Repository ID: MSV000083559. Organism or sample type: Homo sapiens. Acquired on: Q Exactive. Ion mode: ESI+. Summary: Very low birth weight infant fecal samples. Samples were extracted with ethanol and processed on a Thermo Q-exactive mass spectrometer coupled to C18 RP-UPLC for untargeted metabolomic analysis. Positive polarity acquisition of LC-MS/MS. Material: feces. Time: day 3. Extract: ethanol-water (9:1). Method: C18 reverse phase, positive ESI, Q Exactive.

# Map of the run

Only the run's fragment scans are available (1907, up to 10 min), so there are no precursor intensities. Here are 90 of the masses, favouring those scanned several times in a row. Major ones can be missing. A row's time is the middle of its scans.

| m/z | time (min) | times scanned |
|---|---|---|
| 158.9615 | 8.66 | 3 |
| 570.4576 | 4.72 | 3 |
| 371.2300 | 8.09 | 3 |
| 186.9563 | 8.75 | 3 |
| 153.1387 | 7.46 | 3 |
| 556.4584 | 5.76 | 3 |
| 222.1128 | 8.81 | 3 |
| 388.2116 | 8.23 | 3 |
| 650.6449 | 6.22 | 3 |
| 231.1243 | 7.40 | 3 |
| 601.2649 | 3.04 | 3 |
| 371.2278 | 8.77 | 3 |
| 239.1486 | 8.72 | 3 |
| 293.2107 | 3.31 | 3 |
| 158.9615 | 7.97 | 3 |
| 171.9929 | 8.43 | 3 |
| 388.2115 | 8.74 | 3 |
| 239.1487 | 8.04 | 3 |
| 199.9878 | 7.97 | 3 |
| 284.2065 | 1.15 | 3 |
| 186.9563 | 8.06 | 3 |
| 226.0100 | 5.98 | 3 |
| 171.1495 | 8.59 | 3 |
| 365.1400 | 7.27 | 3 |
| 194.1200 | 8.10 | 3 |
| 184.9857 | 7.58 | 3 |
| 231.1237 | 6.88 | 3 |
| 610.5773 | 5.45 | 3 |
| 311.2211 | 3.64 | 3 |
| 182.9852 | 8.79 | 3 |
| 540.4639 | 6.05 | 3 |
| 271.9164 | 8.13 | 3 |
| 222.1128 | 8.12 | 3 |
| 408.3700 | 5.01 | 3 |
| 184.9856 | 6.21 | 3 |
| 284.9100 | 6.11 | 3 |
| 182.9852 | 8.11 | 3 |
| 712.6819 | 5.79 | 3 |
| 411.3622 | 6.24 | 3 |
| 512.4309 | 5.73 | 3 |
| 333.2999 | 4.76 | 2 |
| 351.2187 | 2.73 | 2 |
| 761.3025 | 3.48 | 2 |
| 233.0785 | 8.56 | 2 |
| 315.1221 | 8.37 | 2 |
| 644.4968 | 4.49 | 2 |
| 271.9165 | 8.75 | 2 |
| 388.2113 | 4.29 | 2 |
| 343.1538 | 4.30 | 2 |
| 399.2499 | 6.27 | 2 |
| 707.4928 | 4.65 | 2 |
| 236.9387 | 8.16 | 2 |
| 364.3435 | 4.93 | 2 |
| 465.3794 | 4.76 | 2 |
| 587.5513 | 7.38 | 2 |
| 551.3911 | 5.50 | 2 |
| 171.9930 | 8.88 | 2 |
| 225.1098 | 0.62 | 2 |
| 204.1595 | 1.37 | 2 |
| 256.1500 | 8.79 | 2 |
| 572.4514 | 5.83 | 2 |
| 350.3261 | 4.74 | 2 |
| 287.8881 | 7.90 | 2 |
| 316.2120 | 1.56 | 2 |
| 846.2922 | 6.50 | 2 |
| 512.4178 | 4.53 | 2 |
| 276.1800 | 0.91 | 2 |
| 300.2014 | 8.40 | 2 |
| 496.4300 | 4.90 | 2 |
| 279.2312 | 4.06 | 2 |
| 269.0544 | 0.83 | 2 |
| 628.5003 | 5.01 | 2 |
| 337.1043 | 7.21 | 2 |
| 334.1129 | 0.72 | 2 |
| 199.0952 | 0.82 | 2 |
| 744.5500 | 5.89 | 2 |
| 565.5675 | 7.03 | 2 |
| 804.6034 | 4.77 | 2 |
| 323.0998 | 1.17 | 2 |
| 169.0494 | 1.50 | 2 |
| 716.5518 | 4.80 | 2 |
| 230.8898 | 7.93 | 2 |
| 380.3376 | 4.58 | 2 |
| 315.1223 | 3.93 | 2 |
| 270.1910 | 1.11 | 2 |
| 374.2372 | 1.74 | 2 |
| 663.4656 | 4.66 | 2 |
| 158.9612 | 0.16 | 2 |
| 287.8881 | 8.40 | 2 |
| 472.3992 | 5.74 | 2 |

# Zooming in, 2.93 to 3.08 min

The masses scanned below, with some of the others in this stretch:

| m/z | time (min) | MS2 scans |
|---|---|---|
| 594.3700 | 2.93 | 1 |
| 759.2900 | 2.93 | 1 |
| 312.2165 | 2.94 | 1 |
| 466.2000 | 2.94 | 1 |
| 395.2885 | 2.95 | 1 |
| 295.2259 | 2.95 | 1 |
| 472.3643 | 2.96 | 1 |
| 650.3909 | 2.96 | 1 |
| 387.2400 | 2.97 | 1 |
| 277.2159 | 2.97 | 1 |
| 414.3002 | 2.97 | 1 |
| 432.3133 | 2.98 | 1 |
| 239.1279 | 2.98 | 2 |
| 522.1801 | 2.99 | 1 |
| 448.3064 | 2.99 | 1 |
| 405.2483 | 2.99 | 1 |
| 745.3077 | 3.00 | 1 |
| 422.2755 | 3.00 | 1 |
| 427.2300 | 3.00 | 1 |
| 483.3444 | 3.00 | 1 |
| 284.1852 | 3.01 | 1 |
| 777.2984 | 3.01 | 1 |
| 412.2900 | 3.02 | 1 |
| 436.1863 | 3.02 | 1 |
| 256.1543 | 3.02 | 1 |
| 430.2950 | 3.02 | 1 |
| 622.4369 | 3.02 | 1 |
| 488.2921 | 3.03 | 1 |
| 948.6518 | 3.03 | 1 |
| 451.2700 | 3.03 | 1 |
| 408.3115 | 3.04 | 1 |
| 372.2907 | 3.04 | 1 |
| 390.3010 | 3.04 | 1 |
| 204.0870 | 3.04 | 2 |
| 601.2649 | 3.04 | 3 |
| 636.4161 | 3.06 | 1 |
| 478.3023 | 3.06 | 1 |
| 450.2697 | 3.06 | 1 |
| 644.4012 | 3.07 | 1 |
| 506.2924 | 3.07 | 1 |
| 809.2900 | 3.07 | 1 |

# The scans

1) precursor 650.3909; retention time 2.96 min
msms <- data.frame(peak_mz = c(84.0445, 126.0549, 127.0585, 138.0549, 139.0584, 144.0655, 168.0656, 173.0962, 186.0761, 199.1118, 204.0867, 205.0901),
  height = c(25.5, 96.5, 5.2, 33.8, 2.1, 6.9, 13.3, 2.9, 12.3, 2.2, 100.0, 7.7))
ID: The ion is C35H56NO10+. Confidence 0.94.
Peaks: 84.0445 C4H6NO+; 126.0549 C6H8NO2+; 138.0549 C7H8NO2+; 144.0655 C6H10NO3+; 168.0656 C8H10NO3+; 186.0761 C8H12NO4+; 204.0867 C8H14NO5+

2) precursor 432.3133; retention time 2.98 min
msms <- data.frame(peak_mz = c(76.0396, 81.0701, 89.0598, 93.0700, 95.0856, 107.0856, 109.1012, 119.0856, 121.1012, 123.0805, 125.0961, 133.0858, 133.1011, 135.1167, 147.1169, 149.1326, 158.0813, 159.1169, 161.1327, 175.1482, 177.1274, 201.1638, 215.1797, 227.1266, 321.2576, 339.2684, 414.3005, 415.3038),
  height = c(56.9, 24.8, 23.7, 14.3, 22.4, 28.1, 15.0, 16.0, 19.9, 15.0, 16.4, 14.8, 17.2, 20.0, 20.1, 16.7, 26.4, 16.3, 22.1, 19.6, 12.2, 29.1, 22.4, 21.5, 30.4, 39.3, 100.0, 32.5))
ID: [M+H-H2O]+ of C26H43NO5: Glycoursodeoxycholic acid, CC(CCC(=O)NCC(=O)O)C1CCC2C3C(O)CC4CC(O)CCC4(C)C3CCC12C, or an isomer much like it. Confidence 0.93.
Peaks: 76.0396 C2H6NO2+; 81.0701 C6H9+; 93.0700 C7H9+; 95.0856 C7H11+; 107.0856 C8H11+; 109.1012 C8H13+; 119.0856 C9H11+; 121.1012 C9H13+; 123.0805 C8H11O+; 125.0961 C8H13O+; 133.1011 C10H13+; 135.1167 C10H15+; 147.1169 C11H15+; 149.1326 C11H17+; 158.0813 C7H12NO3+; 159.1169 C12H15+; 161.1327 C12H17+; 175.1482 C13H19+; 177.1274 C12H17O+; 201.1638 C15H21+; 215.1797 C16H23+; 227.1266 C12H19O4+; 321.2576 C24H33+; 339.2684 C24H35O+ (C2H7NO3 lost); 414.3005 C26H40NO3+ (H2O lost)

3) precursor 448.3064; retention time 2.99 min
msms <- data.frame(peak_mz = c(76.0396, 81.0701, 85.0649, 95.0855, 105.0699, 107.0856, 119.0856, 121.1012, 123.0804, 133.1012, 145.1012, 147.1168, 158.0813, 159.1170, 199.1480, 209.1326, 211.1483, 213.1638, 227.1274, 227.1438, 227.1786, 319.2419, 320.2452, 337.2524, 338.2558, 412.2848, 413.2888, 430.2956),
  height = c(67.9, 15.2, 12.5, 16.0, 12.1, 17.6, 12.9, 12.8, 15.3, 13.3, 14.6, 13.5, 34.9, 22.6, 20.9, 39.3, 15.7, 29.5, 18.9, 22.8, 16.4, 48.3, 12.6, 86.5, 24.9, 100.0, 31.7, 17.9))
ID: Putatively glycocholic acid (C26H43NO6, [M+H-H2O]+): CC(CCC(=O)NCC(=O)O)C1CCC2C3C(O)CC4CC(O)CCC4(C)C3CC(O)C12C.
Peaks: 76.0396 C2H6NO2+; 81.0701 C6H9+; 85.0649 C5H9O+; 95.0855 C7H11+; 105.0699 C8H9+; 107.0856 C8H11+; 119.0856 C9H11+; 121.1012 C9H13+; 133.1012 C10H13+; 145.1012 C11H13+; 147.1168 C11H15+; 158.0813 C7H12NO3+; 159.1170 C12H15+; 199.1480 C15H19+; 209.1326 C16H17+; 211.1483 C16H19+; 213.1638 C16H21+; 227.1438 C16H19O+; 227.1786 C17H23+; 319.2419 C24H31+; 337.2524 C24H33O+; 412.2848 C26H38NO3+ (2 H2O lost); 430.2956 C26H40NO4+ (H2O lost)

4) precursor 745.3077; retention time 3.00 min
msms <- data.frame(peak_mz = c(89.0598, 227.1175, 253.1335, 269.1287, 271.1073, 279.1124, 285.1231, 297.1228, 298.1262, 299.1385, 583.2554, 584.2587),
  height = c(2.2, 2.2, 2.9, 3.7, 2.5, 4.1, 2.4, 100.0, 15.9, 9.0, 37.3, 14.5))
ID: Ion formula probably C39H45N4O11+. Confidence 0.66.
Peaks: 279.1124 C17H15N2O2+; 297.1228 C17H17N2O3+; 299.1385 C17H19N2O3+; 583.2554 C33H35N4O6+

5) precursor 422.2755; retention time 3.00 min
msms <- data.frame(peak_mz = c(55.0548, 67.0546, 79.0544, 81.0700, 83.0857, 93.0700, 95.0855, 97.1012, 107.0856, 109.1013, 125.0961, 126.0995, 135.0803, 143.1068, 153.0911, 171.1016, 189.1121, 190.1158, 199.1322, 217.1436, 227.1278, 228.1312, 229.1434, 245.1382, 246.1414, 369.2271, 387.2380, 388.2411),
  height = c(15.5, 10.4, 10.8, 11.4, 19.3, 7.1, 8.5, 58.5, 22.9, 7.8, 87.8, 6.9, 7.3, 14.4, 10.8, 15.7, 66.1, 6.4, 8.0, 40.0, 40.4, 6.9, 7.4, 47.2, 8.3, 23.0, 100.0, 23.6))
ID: Ion formula probably C20H40NO8+.
Peaks: 55.0548 C4H7+; 67.0546 C5H7+; 79.0544 C6H7+; 81.0700 C6H9+; 83.0857 C6H11+; 93.0700 C7H9+; 95.0855 C7H11+; 97.1012 C7H13+; 107.0856 C8H11+; 109.1013 C8H13+; 125.0961 C8H13O+; 135.0803 C9H11O+; 143.1068 C8H15O2+; 153.0911 C9H13O2+; 171.1016 C9H15O3+; 189.1121 C9H17O4+; 199.1322 C11H19O3+; 217.1436 C11H21O4+; 227.1278 C12H19O4+; 229.1434 C12H21O4+; 245.1382 C12H21O5+; 369.2271 C20H33O6+ (2 H2O + NH3 lost); 387.2380 C20H35O7+ (H2O + NH3 lost)

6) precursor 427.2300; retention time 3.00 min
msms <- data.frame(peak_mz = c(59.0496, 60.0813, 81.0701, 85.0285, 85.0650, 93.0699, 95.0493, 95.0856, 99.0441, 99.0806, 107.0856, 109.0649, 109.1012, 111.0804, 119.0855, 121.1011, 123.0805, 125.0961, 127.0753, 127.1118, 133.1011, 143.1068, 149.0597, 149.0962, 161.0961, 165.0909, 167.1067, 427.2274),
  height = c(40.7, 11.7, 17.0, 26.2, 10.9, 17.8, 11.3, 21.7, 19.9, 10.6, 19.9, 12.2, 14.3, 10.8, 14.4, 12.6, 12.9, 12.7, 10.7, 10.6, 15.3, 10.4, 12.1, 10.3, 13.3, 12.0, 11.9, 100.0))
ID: Ion C20H36NaO8+, likely [M+Na]+ of C20H36O8; structure open. A better scan would help confirm this. Confidence 0.79.
Peaks: 59.0496 C3H7O+; 81.0701 C6H9+; 85.0285 C4H5O2+; 85.0650 C5H9O+; 93.0699 C7H9+; 95.0493 C6H7O+; 95.0856 C7H11+; 99.0441 C5H7O2+; 99.0806 C6H11O+; 107.0856 C8H11+; 109.0649 C7H9O+; 109.1012 C8H13+; 111.0804 C7H11O+; 119.0855 C9H11+; 121.1011 C9H13+; 123.0805 C8H11O+; 125.0961 C8H13O+; 127.0753 C7H11O2+; 127.1118 C8H15O+; 133.1011 C10H13+; 143.1068 C8H15O2+; 149.0597 C9H9O2+; 149.0962 C10H13O+; 161.0961 C11H13O+; 165.0909 C10H13O2+; 167.1067 C10H15O2+; 427.2274 C20H36NaO8+ (precursor)

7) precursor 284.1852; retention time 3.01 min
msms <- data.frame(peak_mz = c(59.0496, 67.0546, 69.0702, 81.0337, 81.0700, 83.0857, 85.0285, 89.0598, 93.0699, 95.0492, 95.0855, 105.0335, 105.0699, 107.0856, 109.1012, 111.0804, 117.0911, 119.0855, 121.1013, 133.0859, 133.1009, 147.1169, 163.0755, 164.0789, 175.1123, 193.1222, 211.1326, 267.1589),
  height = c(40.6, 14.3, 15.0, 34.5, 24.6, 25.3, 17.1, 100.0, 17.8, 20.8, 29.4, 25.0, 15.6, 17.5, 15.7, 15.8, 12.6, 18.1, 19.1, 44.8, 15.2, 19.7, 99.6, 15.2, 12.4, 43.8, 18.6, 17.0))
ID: Ion C15H26NO4+, likely [M+NH4]+ of C15H22O4; structure open. A better scan would help confirm this. Confidence 0.88.
Peaks: 59.0496 C3H7O+; 67.0546 C5H7+; 69.0702 C5H9+; 81.0337 C5H5O+; 81.0700 C6H9+; 83.0857 C6H11+; 85.0285 C4H5O2+; 93.0699 C7H9+; 95.0492 C6H7O+; 95.0855 C7H11+; 105.0335 C7H5O+; 105.0699 C8H9+; 107.0856 C8H11+; 109.1012 C8H13+; 111.0804 C7H11O+; 117.0911 C6H13O2+; 119.0855 C9H11+; 121.1013 C9H13+; 133.1009 C10H13+; 147.1169 C11H15+; 175.1123 C12H15O+; 193.1222 C12H17O2+ (C3H9NO2 lost); 211.1326 C12H19O3+ (C3H7NO lost); 267.1589 C15H23O4+ (NH3 lost)

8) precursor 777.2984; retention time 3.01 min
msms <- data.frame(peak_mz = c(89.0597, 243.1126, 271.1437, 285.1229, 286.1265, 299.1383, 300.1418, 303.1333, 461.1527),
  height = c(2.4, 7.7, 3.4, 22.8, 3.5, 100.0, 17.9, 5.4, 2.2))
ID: Ion formula probably C39H45N4O13+. Confidence 0.77. Likely class: Tetrapyrroles and derivatives.
Peaks: 243.1126 C14H15N2O2+; 285.1229 C16H17N2O3+; 299.1383 C17H19N2O3+; 303.1333 C16H19N2O4+

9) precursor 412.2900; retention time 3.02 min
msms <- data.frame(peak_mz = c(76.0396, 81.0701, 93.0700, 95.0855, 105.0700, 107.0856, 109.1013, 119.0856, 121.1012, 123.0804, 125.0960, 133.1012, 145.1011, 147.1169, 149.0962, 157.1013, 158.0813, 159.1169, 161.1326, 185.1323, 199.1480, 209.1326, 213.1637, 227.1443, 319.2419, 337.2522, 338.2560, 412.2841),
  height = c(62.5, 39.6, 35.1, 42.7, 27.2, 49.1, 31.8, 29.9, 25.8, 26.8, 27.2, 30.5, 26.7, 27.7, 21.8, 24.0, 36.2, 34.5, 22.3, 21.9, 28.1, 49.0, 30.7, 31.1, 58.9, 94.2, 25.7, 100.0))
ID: By mass alone: 161.1326 C12H17+, 159.1169 C12H15+, 157.1013 C12H13+, 147.1169 C11H15+, 145.1011 C11H13+, 133.1012 C10H13+, 121.1012 C9H13+, 119.0856 C9H11+, 109.1013 C8H13+, 107.0856 C8H11+, 105.0700 C8H9+, 95.0855 C7H11+, 93.0700 C7H9+, 81.0701 C6H9+, 76.0396 C2H6NO2+. Formula: undetermined. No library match.

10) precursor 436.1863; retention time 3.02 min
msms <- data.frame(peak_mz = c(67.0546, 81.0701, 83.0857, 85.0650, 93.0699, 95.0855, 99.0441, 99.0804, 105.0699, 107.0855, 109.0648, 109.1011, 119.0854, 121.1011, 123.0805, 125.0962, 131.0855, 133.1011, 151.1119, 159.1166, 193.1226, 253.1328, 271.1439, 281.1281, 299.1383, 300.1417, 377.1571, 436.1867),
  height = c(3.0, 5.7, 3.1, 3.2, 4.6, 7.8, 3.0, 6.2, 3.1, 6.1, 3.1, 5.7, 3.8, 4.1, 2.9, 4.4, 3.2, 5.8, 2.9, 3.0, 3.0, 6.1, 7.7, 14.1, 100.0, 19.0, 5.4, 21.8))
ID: Ion C24H26N3O5+, likely [M+H]+ of C24H25N3O5; structure open. Confidence 0.90.
Peaks: 81.0701 C6H9+; 93.0699 C7H9+; 95.0855 C7H11+; 99.0804 C6H11O+; 107.0855 C8H11+; 109.1011 C8H13+; 121.1011 C9H13+; 125.0962 C8H13O+; 133.1011 C10H13+; 253.1328 C16H17N2O+; 271.1439 C16H19N2O2+; 281.1281 C17H17N2O2+; 299.1383 C17H19N2O3+; 436.1867 C24H26N3O5+ (precursor)

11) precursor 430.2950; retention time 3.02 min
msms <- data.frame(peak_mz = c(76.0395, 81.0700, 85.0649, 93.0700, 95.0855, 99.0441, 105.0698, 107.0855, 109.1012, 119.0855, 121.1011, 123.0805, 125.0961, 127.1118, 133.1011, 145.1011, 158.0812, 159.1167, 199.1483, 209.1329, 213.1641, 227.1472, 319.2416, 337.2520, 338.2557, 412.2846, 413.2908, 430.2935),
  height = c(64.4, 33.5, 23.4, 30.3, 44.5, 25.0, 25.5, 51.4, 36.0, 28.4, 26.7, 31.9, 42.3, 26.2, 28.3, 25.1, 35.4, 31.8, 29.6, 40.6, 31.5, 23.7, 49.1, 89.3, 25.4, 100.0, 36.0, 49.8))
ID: Comes out with scan 3, and the two masses fit one molecule, C26H43NO6, as [M+H-H2O]+ there and [M+H-2H2O]+ here. That would make the ion C26H40NO4+.
Peaks: 76.0395 C2H6NO2+; 81.0700 C6H9+; 85.0649 C5H9O+; 93.0700 C7H9+; 95.0855 C7H11+; 99.0441 C5H7O2+; 105.0698 C8H9+; 107.0855 C8H11+; 109.1012 C8H13+; 119.0855 C9H11+; 121.1011 C9H13+; 123.0805 C8H11O+; 125.0961 C8H13O+; 127.1118 C8H15O+; 133.1011 C10H13+; 145.1011 C11H13+; 158.0812 C7H12NO3+; 159.1167 C12H15+; 199.1483 C15H19+; 209.1329 C16H17+; 213.1641 C16H21+; 319.2416 C24H31+; 337.2520 C24H33O+ (C2H7NO3 lost); 412.2846 C26H38NO3+ (H2O lost); 430.2935 C26H40NO4+ (precursor)

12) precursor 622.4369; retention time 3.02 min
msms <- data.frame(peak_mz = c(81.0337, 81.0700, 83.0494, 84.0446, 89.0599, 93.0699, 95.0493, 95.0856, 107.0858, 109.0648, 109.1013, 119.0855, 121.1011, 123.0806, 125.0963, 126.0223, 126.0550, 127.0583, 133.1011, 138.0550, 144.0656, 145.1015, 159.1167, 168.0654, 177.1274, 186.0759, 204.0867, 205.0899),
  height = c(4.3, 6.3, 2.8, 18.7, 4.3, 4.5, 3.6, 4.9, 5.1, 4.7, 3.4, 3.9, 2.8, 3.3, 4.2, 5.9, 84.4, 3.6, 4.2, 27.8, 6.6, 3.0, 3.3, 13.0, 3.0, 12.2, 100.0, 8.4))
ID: By mass alone: 144.0656 C6H10NO3+, 107.0858 C8H11+, 84.0446 C4H6NO+, 81.0700 C6H9+. Often a marker: 84.0446 (glutamate or glutamine fragment); isomers are possible. Candidate ion formulas, none certain: C32H66NO6P2+, score 0.33. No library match.

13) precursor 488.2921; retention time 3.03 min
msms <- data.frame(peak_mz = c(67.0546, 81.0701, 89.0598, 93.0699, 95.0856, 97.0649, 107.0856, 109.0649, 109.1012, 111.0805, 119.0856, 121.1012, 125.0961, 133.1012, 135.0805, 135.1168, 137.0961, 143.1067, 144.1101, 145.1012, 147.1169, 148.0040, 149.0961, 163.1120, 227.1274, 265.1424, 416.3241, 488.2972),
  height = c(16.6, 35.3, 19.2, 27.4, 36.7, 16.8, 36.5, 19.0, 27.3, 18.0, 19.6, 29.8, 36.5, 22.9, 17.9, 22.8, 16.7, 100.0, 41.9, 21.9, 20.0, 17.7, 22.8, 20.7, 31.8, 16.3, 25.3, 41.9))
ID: By mass alone: 147.1169 C11H15+, 145.1012 C11H13+, 135.1168 C10H15+, 133.1012 C10H13+, 121.1012 C9H13+, 119.0856 C9H11+, 109.1012 C8H13+, 107.0856 C8H11+, 95.0856 C7H11+, 93.0699 C7H9+, 89.0598 C4H9O2+, 81.0701 C6H9+, 67.0546 C5H7+. Often a marker: 89.0598 (polyethylene glycol unit); isomers are possible. Formula: undetermined. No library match.

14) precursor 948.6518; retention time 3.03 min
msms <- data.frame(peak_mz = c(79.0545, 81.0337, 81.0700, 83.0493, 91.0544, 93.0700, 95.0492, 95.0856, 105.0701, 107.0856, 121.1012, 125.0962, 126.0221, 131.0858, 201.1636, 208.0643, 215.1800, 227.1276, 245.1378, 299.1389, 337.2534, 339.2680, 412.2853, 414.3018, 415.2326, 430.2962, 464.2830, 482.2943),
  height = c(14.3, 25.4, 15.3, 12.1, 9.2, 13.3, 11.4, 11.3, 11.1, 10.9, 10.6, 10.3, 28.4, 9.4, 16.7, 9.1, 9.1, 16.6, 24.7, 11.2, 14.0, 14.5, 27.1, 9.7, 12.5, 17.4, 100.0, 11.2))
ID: Elutes with scan 3, and together they fit one molecule, C26H43NO6, as [M+H-H2O]+ there and [2M+NH4]+ here. [2M+NH4]+ of C26H43NO6; probably glycocholic acid, CC(CCC(=O)NCC(=O)O)C1CCC2C3C(O)CC4CC(O)CCC4(C)C3CC(O)C12C or a near isomer. Confidence 0.84. Likely class: Steroids and steroid derivatives. This ion alone may not settle the call.
Peaks: 79.0545 C6H7+; 81.0337 C5H5O+; 81.0700 C6H9+; 83.0493 C5H7O+; 91.0544 C7H7+; 93.0700 C7H9+; 95.0492 C6H7O+; 95.0856 C7H11+; 105.0701 C8H9+; 107.0856 C8H11+; 121.1012 C9H13+; 125.0962 C8H13O+; 131.0858 C10H11+; 201.1636 C15H21+; 215.1800 C16H23+; 227.1276 C12H19O4+; 245.1378 C12H21O5+; 299.1389 C17H19N2O3+; 337.2534 C24H33O+; 339.2680 C24H35O+; 412.2853 C26H38NO3+; 414.3018 C26H40NO3+; 415.2326 C21H35O8+; 430.2962 C26H40NO4+; 482.2943 C22H44NO10+

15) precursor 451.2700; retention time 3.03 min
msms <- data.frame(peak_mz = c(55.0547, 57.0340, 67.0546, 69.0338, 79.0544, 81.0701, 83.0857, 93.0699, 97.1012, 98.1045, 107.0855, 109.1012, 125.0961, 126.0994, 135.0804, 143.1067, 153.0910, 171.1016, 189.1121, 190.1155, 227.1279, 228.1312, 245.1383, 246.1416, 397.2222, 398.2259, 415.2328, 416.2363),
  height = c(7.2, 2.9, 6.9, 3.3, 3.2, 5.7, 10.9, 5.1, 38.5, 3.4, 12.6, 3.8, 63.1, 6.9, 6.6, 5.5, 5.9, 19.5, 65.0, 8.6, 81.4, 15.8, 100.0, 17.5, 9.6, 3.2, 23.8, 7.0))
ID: By mass alone: 107.0855 C8H11+, 97.1012 C7H13+, 93.0699 C7H9+, 83.0857 C6H11+, 81.0701 C6H9+, 67.0546 C5H7+, 55.0547 C4H7+. Candidate ion formulas, none certain: C25H39O7+, score 0.38; C26H35N4O3+, score 0.12. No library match.

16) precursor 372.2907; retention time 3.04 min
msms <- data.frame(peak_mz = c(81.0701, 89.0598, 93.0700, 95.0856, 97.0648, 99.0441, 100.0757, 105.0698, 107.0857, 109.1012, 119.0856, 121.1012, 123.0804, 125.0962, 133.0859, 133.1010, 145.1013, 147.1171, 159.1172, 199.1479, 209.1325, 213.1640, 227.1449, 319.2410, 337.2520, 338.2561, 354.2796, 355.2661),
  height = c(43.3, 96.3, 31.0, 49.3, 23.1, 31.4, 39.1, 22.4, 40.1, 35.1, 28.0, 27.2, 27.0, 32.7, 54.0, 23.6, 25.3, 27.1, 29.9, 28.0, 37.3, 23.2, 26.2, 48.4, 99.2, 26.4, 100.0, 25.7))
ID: The ion is C24H38NO2+. Confidence 0.99. Likely class: Steroids and steroid derivatives.
Peaks: 81.0701 C6H9+; 93.0700 C7H9+; 95.0856 C7H11+; 97.0648 C6H9O+; 99.0441 C5H7O2+; 100.0757 C5H10NO+; 105.0698 C8H9+; 107.0857 C8H11+; 109.1012 C8H13+; 119.0856 C9H11+; 121.1012 C9H13+; 123.0804 C8H11O+; 125.0962 C8H13O+; 133.1010 C10H13+; 145.1013 C11H13+; 147.1171 C11H15+; 159.1172 C12H15+; 199.1479 C15H19+; 213.1640 C16H21+; 319.2410 C24H31+ (2 H2O + NH3 lost); 337.2520 C24H33O+ (H2O + NH3 lost); 354.2796 C24H36NO+ (H2O lost)

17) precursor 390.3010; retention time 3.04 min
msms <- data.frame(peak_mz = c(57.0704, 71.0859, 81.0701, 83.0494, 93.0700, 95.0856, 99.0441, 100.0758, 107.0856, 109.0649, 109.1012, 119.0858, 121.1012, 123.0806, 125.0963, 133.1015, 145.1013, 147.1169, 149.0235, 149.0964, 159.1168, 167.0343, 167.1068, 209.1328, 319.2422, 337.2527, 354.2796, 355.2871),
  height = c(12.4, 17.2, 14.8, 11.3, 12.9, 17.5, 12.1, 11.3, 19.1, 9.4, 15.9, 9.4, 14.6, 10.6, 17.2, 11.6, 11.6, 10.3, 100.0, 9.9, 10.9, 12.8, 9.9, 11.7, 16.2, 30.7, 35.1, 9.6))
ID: The ion is C24H40NO3+. Confidence 0.99. Likely class: Steroids and steroid derivatives.
Peaks: 57.0704 C4H9+; 71.0859 C5H11+; 81.0701 C6H9+; 83.0494 C5H7O+; 93.0700 C7H9+; 95.0856 C7H11+; 99.0441 C5H7O2+; 100.0758 C5H10NO+; 107.0856 C8H11+; 109.0649 C7H9O+; 109.1012 C8H13+; 119.0858 C9H11+; 121.1012 C9H13+; 123.0806 C8H11O+; 125.0963 C8H13O+; 133.1015 C10H13+; 145.1013 C11H13+; 147.1169 C11H15+; 149.0235 C8H5O3+; 149.0964 C10H13O+; 159.1168 C12H15+; 167.1068 C10H15O2+; 209.1328 C16H17+; 319.2422 C24H31+; 337.2527 C24H33O+ (2 H2O + NH3 lost); 354.2796 C24H36NO+ (2 H2O lost)

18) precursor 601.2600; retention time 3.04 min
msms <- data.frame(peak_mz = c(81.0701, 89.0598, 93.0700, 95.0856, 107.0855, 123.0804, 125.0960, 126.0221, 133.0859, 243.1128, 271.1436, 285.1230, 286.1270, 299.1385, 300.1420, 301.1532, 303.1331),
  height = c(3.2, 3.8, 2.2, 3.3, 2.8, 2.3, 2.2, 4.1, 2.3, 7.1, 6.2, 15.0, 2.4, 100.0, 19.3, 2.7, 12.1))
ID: The ion is C33H37N4O7+. Confidence 0.95.
Peaks: 243.1128 C14H15N2O2+; 271.1436 C16H19N2O2+; 285.1230 C16H17N2O3+; 299.1385 C17H19N2O3+; 303.1331 C16H19N2O4+

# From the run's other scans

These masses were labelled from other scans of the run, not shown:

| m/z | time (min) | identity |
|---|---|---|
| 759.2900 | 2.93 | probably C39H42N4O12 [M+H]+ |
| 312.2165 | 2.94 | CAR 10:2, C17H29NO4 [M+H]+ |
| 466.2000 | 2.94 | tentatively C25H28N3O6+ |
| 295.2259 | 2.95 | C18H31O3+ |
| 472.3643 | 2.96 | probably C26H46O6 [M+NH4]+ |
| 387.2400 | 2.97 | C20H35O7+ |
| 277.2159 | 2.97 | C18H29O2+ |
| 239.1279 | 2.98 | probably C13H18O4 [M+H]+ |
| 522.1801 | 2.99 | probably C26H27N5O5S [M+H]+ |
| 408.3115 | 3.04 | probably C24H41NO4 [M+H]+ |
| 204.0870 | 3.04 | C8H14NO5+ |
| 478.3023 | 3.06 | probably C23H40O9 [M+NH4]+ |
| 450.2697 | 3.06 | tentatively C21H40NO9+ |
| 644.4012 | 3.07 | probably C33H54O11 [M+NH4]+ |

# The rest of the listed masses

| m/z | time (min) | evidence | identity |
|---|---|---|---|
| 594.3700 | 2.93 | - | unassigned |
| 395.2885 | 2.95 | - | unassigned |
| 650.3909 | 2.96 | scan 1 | C35H56NO10+ |
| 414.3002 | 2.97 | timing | probably [M+H-2H2O]+ of the molecule that gives 432.3133 (Glycoursodeoxycholic acid or an isomer) |
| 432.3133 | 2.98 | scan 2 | Glycoursodeoxycholic acid or an isomer, C26H43NO5 [M+H-H2O]+ |
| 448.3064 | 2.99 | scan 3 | putatively glycocholic acid, C26H43NO6 [M+H-H2O]+ |
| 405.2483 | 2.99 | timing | probably [M+H]+ of the molecule that gives 427.2300 (C20H36O8) |
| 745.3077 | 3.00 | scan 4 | tentatively C39H45N4O11+ |
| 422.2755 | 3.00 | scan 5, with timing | probably [M+NH4]+ of the molecule that gives 427.2300 (C20H36O8) |
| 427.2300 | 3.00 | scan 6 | probably C20H36O8 [M+Na]+ |
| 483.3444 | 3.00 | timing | probably [M+NH4]+ of the molecule that gives 448.3064 (putatively glycocholic acid) |
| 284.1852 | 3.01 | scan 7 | probably C15H22O4 [M+NH4]+ |
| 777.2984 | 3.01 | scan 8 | tentatively C39H45N4O13+ |
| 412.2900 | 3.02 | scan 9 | unassigned |
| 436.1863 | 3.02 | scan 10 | probably C24H25N3O5 [M+H]+ |
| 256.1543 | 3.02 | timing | probably [M+NH4]+ of the molecule that gives 239.1279 (C13H18O4) |
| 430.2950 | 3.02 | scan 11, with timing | probably [M+H-2H2O]+ of the molecule that gives 448.3064 (putatively glycocholic acid) |
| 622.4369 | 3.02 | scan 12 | unassigned |
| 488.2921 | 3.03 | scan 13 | unassigned |
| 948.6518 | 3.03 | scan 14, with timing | probably [2M+NH4]+ of the molecule that gives 448.3064 (putatively glycocholic acid) |
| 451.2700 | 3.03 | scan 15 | unassigned |
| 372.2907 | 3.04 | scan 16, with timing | probably [M+H-2H2O]+ of the molecule that gives 408.3115 (C24H41NO4) |
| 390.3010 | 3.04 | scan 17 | C24H40NO3+ |
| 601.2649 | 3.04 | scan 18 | C33H37N4O7+ |
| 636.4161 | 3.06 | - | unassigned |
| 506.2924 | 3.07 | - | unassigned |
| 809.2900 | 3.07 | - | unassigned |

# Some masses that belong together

- At 2.98 min, 2 masses probably come from one molecule, Glycoursodeoxycholic acid or an isomer (C26H43NO5): 432.3133 [M+H-H2O]+ and 414.3002 [M+H-2H2O]+.
- At 2.98 min, 2 masses probably come from one molecule, C13H18O4: 239.1279 [M+H]+ and 256.1543 [M+NH4]+.
- At 2.99 min, 4 masses probably come from one molecule, putatively glycocholic acid (C26H43NO6): 448.3064 [M+H-H2O]+, 483.3444 [M+NH4]+, 430.2950 [M+H-2H2O]+ and 948.6518 [2M+NH4]+.
- At 3.00 min, 3 masses probably come from one molecule, C20H36O8: 427.2300 [M+Na]+, 405.2483 [M+H]+ and 422.2755 [M+NH4]+.
- At 3.04 min, 2 masses probably come from one molecule, C24H41NO4: 408.3115 [M+H]+ and 372.2907 [M+H-2H2O]+.